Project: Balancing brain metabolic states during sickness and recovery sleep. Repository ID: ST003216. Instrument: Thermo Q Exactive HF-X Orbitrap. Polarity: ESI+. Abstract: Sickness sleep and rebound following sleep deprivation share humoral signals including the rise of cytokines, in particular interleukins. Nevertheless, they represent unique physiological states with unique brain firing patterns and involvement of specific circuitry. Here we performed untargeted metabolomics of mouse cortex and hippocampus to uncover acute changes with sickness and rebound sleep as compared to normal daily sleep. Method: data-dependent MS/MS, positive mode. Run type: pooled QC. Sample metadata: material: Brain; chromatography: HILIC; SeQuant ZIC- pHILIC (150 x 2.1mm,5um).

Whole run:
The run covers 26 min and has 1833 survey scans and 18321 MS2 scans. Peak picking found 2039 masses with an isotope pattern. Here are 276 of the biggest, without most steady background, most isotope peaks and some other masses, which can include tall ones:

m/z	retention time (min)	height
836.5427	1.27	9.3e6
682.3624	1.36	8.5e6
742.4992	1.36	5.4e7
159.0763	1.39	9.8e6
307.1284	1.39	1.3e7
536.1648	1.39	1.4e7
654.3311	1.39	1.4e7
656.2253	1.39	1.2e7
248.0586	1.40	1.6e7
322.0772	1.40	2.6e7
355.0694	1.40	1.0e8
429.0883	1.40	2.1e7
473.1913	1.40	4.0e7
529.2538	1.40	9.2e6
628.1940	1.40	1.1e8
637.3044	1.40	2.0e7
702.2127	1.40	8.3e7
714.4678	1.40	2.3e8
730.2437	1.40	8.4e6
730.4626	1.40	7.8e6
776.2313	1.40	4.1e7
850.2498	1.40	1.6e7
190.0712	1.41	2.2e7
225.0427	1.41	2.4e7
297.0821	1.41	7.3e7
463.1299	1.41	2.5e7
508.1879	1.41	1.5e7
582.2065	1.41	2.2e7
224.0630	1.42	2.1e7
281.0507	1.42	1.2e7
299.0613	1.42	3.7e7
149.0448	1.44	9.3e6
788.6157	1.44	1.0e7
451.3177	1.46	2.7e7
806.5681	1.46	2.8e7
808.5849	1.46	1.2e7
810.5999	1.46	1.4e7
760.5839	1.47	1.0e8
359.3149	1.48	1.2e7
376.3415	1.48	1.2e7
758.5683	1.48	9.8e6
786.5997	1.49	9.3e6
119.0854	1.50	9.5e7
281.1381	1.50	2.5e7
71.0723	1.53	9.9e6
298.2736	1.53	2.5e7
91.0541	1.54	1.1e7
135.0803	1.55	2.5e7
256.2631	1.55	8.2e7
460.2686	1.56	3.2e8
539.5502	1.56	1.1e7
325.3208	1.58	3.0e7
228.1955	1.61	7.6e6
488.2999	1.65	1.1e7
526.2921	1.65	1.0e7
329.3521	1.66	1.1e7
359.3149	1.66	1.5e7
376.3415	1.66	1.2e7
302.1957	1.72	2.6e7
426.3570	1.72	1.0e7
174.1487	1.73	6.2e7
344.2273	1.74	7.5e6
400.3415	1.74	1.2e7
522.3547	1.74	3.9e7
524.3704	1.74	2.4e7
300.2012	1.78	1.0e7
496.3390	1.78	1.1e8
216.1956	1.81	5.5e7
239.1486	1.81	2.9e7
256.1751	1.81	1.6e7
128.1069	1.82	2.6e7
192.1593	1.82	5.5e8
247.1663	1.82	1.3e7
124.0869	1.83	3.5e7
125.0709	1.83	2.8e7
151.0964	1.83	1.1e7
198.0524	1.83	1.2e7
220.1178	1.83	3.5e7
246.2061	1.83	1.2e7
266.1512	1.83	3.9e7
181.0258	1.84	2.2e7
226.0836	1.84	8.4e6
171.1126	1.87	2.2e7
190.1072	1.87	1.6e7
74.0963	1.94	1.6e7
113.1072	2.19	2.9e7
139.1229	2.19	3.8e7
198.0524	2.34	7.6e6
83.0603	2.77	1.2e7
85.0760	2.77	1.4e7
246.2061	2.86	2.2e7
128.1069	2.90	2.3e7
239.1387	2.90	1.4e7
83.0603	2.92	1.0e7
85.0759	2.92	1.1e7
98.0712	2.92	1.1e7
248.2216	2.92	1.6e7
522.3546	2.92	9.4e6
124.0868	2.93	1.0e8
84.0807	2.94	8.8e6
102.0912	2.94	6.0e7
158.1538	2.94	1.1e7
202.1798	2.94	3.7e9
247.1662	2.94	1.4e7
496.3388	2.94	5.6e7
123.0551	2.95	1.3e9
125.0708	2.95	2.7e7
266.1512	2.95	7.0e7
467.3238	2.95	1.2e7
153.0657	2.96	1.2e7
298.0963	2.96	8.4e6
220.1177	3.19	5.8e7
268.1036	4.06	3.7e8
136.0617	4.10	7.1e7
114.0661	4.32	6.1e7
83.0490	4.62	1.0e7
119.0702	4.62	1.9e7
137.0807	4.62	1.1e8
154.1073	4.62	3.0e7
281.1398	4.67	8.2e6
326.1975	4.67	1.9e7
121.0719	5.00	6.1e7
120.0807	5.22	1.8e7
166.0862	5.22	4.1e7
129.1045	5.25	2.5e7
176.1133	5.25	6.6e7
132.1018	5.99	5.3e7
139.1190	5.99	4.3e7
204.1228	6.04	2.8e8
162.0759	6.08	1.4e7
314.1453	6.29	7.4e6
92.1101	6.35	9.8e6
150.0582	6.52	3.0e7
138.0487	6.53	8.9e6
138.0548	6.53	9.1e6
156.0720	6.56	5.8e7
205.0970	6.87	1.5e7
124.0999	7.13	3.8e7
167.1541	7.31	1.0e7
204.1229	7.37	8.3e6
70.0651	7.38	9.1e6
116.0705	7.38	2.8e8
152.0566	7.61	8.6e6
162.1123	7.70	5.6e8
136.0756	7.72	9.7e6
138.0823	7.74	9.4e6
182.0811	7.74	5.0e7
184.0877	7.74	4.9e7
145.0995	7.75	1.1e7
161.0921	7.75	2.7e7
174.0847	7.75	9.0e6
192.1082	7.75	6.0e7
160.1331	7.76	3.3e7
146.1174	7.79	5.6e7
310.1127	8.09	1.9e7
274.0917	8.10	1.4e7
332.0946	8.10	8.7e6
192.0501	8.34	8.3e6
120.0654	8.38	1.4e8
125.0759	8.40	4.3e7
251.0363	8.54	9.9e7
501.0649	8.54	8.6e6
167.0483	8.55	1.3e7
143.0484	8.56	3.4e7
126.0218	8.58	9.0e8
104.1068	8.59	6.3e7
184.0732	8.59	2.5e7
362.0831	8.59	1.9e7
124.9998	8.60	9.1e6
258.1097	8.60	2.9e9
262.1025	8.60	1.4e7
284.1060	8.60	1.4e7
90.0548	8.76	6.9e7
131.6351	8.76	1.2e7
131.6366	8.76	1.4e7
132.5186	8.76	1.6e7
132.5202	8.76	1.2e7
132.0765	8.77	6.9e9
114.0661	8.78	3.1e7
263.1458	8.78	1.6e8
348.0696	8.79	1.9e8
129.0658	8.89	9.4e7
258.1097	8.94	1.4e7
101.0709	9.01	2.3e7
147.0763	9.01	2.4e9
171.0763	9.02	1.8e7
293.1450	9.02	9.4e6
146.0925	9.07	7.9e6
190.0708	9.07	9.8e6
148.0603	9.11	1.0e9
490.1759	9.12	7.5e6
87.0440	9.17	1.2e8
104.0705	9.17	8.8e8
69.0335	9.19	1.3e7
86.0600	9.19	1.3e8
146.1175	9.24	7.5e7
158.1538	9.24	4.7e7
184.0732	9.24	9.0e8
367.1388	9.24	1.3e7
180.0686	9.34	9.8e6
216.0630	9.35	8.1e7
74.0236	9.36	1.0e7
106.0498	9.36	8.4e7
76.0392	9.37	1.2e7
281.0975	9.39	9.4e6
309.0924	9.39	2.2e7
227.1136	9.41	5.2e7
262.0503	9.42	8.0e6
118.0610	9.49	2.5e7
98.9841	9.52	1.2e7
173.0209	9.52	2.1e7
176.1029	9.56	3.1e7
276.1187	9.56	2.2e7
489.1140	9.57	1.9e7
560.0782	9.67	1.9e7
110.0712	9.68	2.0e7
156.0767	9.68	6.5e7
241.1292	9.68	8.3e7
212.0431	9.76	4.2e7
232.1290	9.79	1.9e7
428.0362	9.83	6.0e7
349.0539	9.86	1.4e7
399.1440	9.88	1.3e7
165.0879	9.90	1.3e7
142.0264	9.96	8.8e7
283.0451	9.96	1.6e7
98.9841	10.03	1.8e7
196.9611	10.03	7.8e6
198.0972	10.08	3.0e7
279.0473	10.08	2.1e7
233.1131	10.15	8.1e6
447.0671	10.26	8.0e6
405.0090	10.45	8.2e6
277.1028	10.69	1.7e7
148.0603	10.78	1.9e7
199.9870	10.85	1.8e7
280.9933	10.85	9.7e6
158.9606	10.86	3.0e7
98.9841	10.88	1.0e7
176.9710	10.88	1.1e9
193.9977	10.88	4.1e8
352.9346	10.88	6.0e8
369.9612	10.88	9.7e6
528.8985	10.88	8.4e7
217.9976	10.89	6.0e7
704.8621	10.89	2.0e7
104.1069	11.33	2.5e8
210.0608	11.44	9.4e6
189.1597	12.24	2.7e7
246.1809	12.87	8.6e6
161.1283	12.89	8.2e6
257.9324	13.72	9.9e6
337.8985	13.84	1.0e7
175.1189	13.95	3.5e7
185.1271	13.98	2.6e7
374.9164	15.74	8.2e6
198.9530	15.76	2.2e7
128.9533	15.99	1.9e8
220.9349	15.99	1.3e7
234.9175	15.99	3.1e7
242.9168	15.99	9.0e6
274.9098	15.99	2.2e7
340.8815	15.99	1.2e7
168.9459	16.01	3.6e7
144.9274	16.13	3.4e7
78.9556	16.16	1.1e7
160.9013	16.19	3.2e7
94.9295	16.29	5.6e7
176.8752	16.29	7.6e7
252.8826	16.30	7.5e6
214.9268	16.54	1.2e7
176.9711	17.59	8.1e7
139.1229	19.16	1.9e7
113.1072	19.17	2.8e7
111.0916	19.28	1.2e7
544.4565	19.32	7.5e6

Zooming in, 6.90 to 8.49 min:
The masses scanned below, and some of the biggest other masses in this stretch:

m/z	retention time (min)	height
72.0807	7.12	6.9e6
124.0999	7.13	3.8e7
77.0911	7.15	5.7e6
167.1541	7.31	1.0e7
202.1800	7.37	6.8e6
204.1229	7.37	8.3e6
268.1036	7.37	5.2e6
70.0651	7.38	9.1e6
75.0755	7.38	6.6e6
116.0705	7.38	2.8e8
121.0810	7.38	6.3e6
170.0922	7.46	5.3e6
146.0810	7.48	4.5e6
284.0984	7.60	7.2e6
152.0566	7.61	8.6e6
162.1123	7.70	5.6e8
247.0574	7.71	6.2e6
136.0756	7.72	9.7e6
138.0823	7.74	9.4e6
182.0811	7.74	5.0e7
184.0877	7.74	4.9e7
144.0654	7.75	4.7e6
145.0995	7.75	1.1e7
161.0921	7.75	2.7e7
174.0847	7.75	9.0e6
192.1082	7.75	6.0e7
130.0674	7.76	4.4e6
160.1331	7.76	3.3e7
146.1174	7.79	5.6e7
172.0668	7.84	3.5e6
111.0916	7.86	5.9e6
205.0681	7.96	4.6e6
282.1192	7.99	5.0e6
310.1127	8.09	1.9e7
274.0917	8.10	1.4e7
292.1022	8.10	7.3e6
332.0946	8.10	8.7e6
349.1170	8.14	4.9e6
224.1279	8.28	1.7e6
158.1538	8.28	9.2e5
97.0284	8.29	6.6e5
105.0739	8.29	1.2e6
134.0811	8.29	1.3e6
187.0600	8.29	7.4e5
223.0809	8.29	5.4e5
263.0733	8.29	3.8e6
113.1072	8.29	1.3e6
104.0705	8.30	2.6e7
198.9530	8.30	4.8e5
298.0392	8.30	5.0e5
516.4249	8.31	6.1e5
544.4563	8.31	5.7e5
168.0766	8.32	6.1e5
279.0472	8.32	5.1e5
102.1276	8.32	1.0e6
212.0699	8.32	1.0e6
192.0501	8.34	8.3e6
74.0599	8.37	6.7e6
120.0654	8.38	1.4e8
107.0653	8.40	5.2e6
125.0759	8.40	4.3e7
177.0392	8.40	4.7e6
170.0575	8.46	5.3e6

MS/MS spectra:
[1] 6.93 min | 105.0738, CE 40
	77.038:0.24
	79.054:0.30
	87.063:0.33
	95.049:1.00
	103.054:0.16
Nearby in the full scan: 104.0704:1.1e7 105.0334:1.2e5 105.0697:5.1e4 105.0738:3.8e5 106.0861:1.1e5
Losses from the precursor: H2O to 87.063. No formula scored well. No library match.

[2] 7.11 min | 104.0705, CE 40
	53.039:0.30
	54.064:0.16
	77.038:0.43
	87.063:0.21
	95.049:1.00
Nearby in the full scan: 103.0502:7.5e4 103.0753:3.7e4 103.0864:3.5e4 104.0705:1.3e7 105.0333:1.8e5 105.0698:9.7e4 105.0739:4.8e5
Tentative composition C4H10NO2+. A better scan would help confirm this. Much of the strong signal is not assigned to this ion.

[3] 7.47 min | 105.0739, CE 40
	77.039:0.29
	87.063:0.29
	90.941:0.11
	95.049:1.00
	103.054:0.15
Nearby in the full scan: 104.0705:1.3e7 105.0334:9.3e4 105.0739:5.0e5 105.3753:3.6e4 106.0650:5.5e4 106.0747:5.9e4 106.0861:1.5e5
Tentative composition C4H10NO2+. What was isolated is the M+1 isotope of that ion.

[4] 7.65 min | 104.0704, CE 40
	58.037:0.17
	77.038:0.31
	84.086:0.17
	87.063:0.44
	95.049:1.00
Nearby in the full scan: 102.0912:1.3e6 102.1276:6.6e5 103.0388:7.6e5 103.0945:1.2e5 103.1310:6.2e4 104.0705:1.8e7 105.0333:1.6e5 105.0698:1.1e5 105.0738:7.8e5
Tentative composition C4H10NO2+. A better scan would help confirm this. Much of the strong signal is not assigned to this ion.

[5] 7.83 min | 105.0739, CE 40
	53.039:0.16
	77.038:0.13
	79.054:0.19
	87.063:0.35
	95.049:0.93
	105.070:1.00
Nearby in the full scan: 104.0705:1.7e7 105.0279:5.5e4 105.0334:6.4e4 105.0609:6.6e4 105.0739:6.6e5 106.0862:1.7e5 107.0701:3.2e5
Tentative composition C4H10NO2+. What was isolated is the M+1 isotope of that ion.

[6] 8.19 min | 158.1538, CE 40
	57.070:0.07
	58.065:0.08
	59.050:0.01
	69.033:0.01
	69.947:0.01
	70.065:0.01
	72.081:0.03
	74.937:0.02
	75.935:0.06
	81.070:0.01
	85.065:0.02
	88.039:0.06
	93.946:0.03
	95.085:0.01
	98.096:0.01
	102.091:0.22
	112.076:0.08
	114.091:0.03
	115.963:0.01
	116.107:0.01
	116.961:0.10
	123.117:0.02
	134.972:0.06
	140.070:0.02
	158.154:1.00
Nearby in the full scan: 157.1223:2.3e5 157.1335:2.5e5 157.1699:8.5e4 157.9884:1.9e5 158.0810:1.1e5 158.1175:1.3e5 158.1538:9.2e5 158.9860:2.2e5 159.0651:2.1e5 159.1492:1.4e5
Tentative composition C9H20NO+.
Annotated peaks:
m/z 158.154 C9H20NO+ precursor
m/z 123.117 C9H15+ (loss of H2O + NH3)
m/z 116.107 C6H14NO+ (loss of C3H6)
m/z 114.091 C6H12NO+ (loss of C3H8)
m/z 102.091 C5H12NO+ (loss of C4H8)
m/z 98.096 C6H12N+ (loss of C3H8O)
m/z 95.085 C7H11+
m/z 85.065 C5H9O+ (loss of C4H11N)
m/z 81.070 C6H9+
m/z 72.081 C4H10N+ (loss of C5H10O)
m/z 70.065 C4H8N+ (loss of C5H12O)
m/z 69.033 C4H5O+
m/z 59.050 C3H7O+ (loss of C6H13N)
m/z 58.065 C3H8N+
m/z 57.070 C4H9+

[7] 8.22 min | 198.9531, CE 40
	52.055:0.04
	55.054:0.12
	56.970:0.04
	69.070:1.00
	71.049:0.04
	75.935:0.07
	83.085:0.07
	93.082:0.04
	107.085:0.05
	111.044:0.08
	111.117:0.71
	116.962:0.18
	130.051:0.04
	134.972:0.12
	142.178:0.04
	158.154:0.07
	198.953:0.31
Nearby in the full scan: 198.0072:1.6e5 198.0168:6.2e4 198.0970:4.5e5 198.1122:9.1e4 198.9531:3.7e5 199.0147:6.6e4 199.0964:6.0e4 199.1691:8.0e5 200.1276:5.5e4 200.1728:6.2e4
Tentative composition CH6NaO6P2+. Another ion of the same compound would help confirm this. Much of the strong signal is not assigned to this ion. The spectrum may be mixed.

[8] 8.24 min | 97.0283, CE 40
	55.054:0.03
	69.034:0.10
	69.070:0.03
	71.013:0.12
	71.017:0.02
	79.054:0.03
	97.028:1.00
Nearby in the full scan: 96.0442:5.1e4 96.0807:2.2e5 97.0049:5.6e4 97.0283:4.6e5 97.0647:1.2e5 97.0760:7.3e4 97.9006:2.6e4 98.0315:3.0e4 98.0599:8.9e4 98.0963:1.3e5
C5H5O2+; most likely C5H4O2 as [M+H]+. No structure assigned.
Annotated peaks:
m/z 97.028 C5H5O2+ precursor
m/z 71.013 C3H3O2+ (loss of C2H2)
m/z 69.034 C4H5O+ (loss of CO)
Ranked candidates for C5H4O2 [M+H]+:
4-Pyrone, O=c1ccocc1, p=14%
2,5-dioxabicyclo[4.1.0]hepta-1(6),3-diene, C1=COC2=C(C2)O1, p=5%
not listed, p=81%

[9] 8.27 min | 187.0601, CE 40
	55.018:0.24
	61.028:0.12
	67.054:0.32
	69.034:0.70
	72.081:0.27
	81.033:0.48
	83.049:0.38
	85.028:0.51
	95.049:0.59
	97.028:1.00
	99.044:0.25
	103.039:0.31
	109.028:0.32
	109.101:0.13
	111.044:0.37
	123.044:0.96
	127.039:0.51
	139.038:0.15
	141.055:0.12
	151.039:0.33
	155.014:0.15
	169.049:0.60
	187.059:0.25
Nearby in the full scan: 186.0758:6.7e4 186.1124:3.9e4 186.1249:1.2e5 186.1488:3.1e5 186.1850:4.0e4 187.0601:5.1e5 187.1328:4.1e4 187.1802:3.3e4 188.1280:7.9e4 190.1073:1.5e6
Ion formula C8H11O5+; adduct and structure open.
Annotated peaks:
m/z 187.059 C8H11O5+ precursor
m/z 169.049 C8H9O4+ (loss of H2O)
m/z 151.039 C8H7O3+ (loss of 2 H2O)
m/z 141.055 C7H9O3+ (loss of CH2O2)
m/z 139.038 C7H7O3+ (loss of CH4O2)
m/z 127.039 C6H7O3+ (loss of C2H4O2)
m/z 123.044 C7H7O2+ (loss of CH2O2 + H2O)
m/z 111.044 C6H7O2+ (loss of C2H4O3)
m/z 109.028 C6H5O2+ (loss of C2H6O3)
m/z 103.039 C4H7O3+ (loss of C4H4O2)
m/z 99.044 C5H7O2+ (loss of C3H4O3)
m/z 97.028 C5H5O2+ (loss of C3H6O3)
m/z 95.049 C6H7O+ (loss of C2H4O4)
m/z 85.028 C4H5O2+
m/z 83.049 C5H7O+
m/z 81.033 C5H5O+
m/z 69.034 C4H5O+
m/z 67.054 C5H7+
m/z 61.028 C2H5O2+
m/z 55.018 C3H3O+

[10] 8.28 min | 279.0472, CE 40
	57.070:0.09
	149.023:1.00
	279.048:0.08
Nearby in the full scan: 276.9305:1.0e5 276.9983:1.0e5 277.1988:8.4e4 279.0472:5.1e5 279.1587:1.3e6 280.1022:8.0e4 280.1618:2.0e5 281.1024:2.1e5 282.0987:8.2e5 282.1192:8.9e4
Tentative composition C11H12NaO7+. Another ion of the same compound would help confirm this. The spectrum may be mixed.
Annotated peaks:
m/z 279.048 C11H12NaO7+ precursor
m/z 149.023 C8H5O3+
m/z 57.070 C4H9+

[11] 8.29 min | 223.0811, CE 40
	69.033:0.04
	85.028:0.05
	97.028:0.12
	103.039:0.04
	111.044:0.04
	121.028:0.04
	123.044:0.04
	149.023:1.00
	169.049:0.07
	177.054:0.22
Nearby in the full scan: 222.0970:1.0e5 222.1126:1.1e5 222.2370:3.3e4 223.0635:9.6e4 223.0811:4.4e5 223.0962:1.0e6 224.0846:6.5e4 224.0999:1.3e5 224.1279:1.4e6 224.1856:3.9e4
C8H15O7+; most likely C8H14O7 as [M+H]+. No structure assigned. The spectrum may be mixed.

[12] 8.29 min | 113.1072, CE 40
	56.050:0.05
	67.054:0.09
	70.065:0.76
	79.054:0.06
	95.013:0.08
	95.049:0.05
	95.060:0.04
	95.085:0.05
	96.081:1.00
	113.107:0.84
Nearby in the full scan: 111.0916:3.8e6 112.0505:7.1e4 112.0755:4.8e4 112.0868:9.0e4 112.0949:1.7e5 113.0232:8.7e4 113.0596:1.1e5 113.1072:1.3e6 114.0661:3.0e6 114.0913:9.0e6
C6H13N2+; most likely C6H12N2 as [M+H]+. No structure assigned.
Annotated peaks:
m/z 113.107 C6H13N2+ precursor
m/z 96.081 C6H10N+ (loss of NH3)
m/z 70.065 C4H8N+ (loss of C2H5N)
m/z 67.054 C5H7+ (loss of CH6N2)
m/z 56.050 C3H6N+ (loss of C3H7N)

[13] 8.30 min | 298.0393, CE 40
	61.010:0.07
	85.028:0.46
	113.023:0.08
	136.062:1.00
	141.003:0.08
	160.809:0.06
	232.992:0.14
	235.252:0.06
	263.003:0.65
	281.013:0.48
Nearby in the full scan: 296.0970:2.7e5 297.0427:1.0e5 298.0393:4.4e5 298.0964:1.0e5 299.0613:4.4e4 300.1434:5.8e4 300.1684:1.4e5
Losses from the precursor: NH3 to 281.013, H2O + NH3 to 263.003. By mass alone: 113.023 C5H5O3+, 85.028 C4H5O2+. No formula scored well. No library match.

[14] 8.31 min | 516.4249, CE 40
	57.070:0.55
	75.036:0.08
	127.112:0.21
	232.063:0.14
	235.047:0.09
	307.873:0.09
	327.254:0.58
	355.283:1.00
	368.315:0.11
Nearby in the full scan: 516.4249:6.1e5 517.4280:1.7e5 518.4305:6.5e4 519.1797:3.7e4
Ion formula C29H58NO6+; adduct and structure open. Likely class: Glycerolipids.
Annotated peaks:
m/z 368.315 C22H42NO3+
m/z 355.283 C21H39O4+
m/z 327.254 C19H35O4+
m/z 127.112 C8H15O+
m/z 57.070 C4H9+

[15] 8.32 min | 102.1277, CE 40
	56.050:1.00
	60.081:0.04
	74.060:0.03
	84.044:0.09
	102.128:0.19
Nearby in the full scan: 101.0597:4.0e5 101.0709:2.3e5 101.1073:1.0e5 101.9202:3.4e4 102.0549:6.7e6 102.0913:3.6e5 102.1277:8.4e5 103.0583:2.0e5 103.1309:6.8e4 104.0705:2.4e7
Ion formula C6H16N+; adduct and structure open. The spectrum may be mixed.

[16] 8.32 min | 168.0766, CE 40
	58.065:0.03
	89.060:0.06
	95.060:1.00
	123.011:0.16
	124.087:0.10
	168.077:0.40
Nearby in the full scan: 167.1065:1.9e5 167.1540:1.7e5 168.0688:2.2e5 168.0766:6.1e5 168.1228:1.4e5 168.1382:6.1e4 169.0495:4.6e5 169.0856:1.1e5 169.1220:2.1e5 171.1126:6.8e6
Losses from the precursor: CO2 to 124.087. Tentative formulas, best first: C7H10N3O2+, score 0.89. If right, neutral C7H9N3O2, [M+H]+. Assuming C7H10N3O2+: assigned ions: 124.087 C6H10N3+, 95.060 C5H7N2+. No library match.

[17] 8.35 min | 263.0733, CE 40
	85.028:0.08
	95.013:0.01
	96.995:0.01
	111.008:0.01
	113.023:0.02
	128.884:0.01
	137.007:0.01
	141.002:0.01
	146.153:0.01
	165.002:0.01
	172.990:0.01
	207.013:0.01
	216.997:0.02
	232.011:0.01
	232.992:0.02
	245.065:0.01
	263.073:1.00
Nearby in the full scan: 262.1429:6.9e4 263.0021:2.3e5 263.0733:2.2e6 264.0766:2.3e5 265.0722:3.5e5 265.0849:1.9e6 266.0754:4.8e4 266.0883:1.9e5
By mass alone: 113.023 C5H5O3+, 111.008 C5H3O3+, 95.013 C5H3O2+, 85.028 C4H5O2+. Tentative formulas, best first: C14H15O3S+, score 0.46. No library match.

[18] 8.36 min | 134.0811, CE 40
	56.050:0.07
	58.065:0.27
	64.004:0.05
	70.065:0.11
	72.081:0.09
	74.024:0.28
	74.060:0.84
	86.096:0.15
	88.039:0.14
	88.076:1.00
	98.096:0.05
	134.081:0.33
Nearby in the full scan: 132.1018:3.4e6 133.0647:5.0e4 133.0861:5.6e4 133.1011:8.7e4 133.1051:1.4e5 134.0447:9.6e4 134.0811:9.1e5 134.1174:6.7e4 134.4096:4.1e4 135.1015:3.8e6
C5H12NO3+; most likely C5H11NO3 as [M+H]+. No structure assigned. Likely class: Carboxylic acids and derivatives.
Annotated peaks:
m/z 134.081 C5H12NO3+ precursor
m/z 88.076 C4H10NO+ (loss of CH2O2)
m/z 88.039 C3H6NO2+ (loss of C2H6O)
m/z 74.060 C3H8NO+ (loss of C2H4O2)
m/z 74.024 C2H4NO2+ (loss of C3H8O)
m/z 72.081 C4H10N+ (loss of CH2O3)
m/z 70.065 C4H8N+ (loss of CH2O2 + H2O)
m/z 58.065 C3H8N+ (loss of C2H4O3)
m/z 56.050 C3H6N+ (loss of C2H6O3)

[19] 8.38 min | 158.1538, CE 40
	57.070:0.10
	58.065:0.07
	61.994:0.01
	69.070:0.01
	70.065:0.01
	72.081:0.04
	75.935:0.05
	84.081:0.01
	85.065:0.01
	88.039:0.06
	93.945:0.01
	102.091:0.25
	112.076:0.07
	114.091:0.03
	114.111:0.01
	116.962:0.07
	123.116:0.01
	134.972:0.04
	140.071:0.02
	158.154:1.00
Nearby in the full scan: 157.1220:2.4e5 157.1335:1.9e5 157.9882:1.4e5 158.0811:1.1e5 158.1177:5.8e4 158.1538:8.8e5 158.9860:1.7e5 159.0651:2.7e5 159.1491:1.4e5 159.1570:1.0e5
Ion formula C9H20NO+; adduct and structure open.
Annotated peaks:
m/z 158.154 C9H20NO+ precursor
m/z 123.116 C9H15+ (loss of H2O + NH3)
m/z 114.091 C6H12NO+ (loss of C3H8)
m/z 102.091 C5H12NO+ (loss of C4H8)
m/z 85.065 C5H9O+ (loss of C4H11N)
m/z 84.081 C5H10N+ (loss of C4H10O)
m/z 72.081 C4H10N+ (loss of C5H10O)
m/z 70.065 C4H8N+ (loss of C5H12O)
m/z 69.070 C5H9+ (loss of C4H11NO)
m/z 58.065 C3H8N+
m/z 57.070 C4H9+

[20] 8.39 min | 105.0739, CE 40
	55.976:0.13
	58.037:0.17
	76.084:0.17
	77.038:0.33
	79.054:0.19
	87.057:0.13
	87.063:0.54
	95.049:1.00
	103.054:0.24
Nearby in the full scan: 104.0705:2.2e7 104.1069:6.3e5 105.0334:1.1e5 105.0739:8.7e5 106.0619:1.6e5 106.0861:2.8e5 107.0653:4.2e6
Tentative composition C4H10NO2+. What was isolated is the M+1 isotope of that ion.

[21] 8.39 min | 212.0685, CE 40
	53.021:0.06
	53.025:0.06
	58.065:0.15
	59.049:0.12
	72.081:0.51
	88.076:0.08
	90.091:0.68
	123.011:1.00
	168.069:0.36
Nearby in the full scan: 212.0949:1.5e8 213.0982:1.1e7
By mass alone: 90.091 C4H12NO+, 88.076 C4H10NO+, 72.081 C4H10N+, 59.049 C3H7O+, 58.065 C3H8N+. No formula scored well. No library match. The spectrum may be mixed.

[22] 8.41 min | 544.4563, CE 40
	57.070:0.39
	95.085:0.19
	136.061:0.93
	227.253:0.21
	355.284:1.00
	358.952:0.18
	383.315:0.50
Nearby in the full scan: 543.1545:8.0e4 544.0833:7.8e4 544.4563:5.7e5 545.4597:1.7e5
C31H62NO6+; most likely C31H58O6 as [M+NH4]+. No structure assigned. Likely class: Glycerolipids.
Annotated peaks:
m/z 383.315 C23H43O4+
m/z 355.284 C21H39O4+
m/z 95.085 C7H11+
m/z 57.070 C4H9+

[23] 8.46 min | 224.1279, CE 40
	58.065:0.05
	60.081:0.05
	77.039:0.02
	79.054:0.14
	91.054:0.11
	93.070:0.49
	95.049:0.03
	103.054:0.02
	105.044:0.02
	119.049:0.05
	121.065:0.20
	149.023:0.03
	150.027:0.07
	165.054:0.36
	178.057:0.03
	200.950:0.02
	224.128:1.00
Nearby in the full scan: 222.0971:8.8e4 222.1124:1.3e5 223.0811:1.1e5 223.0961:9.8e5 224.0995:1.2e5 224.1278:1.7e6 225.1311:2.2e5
Ion formula C12H18NO3+; adduct and structure open.
Annotated peaks:
m/z 224.128 C12H18NO3+ precursor
m/z 165.054 C9H9O3+ (loss of C3H9N)
m/z 121.065 C8H9O+
m/z 119.049 C8H7O+
m/z 103.054 C8H7+
m/z 95.049 C6H7O+
m/z 93.070 C7H9+
m/z 91.054 C7H7+
m/z 79.054 C6H7+
m/z 60.081 C3H10N+
m/z 58.065 C3H8N+
Ranked candidates for C12H18NO3 [M]+:
tyrosine betaine, C[N+](C)(C)C(Cc1ccc(O)cc1)C(=O)O, p=10%
C[N+](C)(C)CC(OC(=O)O)c1ccccc1 (in silico), p=5%
not listed, p=85%

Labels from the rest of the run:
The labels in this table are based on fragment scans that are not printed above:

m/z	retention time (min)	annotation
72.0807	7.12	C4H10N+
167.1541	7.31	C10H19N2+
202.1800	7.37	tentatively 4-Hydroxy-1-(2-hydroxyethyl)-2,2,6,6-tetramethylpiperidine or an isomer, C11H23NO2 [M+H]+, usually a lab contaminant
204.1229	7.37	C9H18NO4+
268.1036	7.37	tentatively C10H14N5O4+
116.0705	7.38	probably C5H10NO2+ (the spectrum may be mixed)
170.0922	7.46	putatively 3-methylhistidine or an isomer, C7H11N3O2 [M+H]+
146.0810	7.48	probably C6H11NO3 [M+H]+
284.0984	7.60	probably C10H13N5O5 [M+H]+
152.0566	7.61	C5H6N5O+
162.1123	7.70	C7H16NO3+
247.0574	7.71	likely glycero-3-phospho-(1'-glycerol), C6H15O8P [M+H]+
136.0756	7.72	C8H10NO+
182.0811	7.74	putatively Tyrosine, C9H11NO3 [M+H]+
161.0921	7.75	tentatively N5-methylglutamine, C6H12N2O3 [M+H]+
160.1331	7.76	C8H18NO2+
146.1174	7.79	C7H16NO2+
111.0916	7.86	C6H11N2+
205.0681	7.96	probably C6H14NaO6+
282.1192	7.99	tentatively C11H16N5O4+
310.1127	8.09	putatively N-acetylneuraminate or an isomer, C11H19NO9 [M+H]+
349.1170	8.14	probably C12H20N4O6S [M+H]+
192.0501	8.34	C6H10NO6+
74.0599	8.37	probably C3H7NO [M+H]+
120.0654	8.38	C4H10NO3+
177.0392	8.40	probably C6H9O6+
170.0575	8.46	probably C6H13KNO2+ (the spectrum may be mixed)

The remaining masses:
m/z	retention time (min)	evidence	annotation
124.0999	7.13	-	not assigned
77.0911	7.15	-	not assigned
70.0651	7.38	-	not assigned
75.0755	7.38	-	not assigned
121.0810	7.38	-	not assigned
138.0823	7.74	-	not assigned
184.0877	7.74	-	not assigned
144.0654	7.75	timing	probably [M+H-NH3]+ of the molecule that gives 161.0921 (tentatively N5-methylglutamine)
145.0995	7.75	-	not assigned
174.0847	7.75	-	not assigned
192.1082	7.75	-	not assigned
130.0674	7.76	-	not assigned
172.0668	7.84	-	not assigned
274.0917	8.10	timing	probably [M+H-2H2O]+ of the molecule that gives 310.1127 (putatively N-acetylneuraminate or an isomer)
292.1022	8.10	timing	probably [M+H-H2O]+ of the molecule that gives 310.1127 (putatively N-acetylneuraminate or an isomer)
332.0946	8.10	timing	probably [M+Na]+ of the molecule that gives 310.1127 (putatively N-acetylneuraminate or an isomer)
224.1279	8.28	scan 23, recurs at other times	C12H18NO3+ (perhaps background, or a peak's tail)
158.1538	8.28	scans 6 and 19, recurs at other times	tentatively C9H20NO+ (perhaps background, or a peak's tail)
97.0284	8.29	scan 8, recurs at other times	probably C5H4O2 [M+H]+ (perhaps background, or a peak's tail)
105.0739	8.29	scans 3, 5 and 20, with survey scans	probably an isotope peak of 104.0705
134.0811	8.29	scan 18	probably C5H11NO3 [M+H]+
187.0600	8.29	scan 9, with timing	probably [M+H-2H2O]+ of the molecule that gives 223.0809 (C8H14O7)
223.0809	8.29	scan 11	probably C8H14O7 [M+H]+ (the spectrum may be mixed)
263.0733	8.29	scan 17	not assigned
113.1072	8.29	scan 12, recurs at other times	probably C6H12N2 [M+H]+ (perhaps background, or a peak's tail)
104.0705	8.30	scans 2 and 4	tentatively C4H10NO2+ (the spectrum may be mixed)
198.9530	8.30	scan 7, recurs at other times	tentatively CH6NaO6P2+ (the spectrum may be mixed) (perhaps background, or a peak's tail)
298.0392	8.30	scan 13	not assigned
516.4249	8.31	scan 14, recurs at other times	C29H58NO6+ (perhaps background, or a peak's tail)
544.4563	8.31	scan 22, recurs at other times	probably C31H58O6 [M+NH4]+ (perhaps background, or a peak's tail)
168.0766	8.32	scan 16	not assigned
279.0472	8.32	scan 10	tentatively C11H12NaO7+ (the spectrum may be mixed)
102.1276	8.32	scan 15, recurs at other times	probably C6H16N+ (the spectrum may be mixed) (perhaps background, or a peak's tail)
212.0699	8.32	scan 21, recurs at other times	not assigned (perhaps background, or a peak's tail)
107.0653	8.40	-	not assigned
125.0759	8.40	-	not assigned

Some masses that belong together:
- At 7.75 min, 2 masses probably come from one molecule, tentatively N5-methylglutamine (C6H12N2O3): 161.0921 [M+H]+ and 144.0654 [M+H-NH3]+.
- At 8.09 min, 4 masses probably come from one molecule, putatively N-acetylneuraminate or an isomer (C11H19NO9): 310.1127 [M+H]+, 332.0946 [M+Na]+, 292.1022 [M+H-H2O]+ and 274.0917 [M+H-2H2O]+.
- At 8.29 min, 2 masses probably come from one molecule, C8H14O7: 223.0809 [M+H]+ and 187.0600 [M+H-2H2O]+.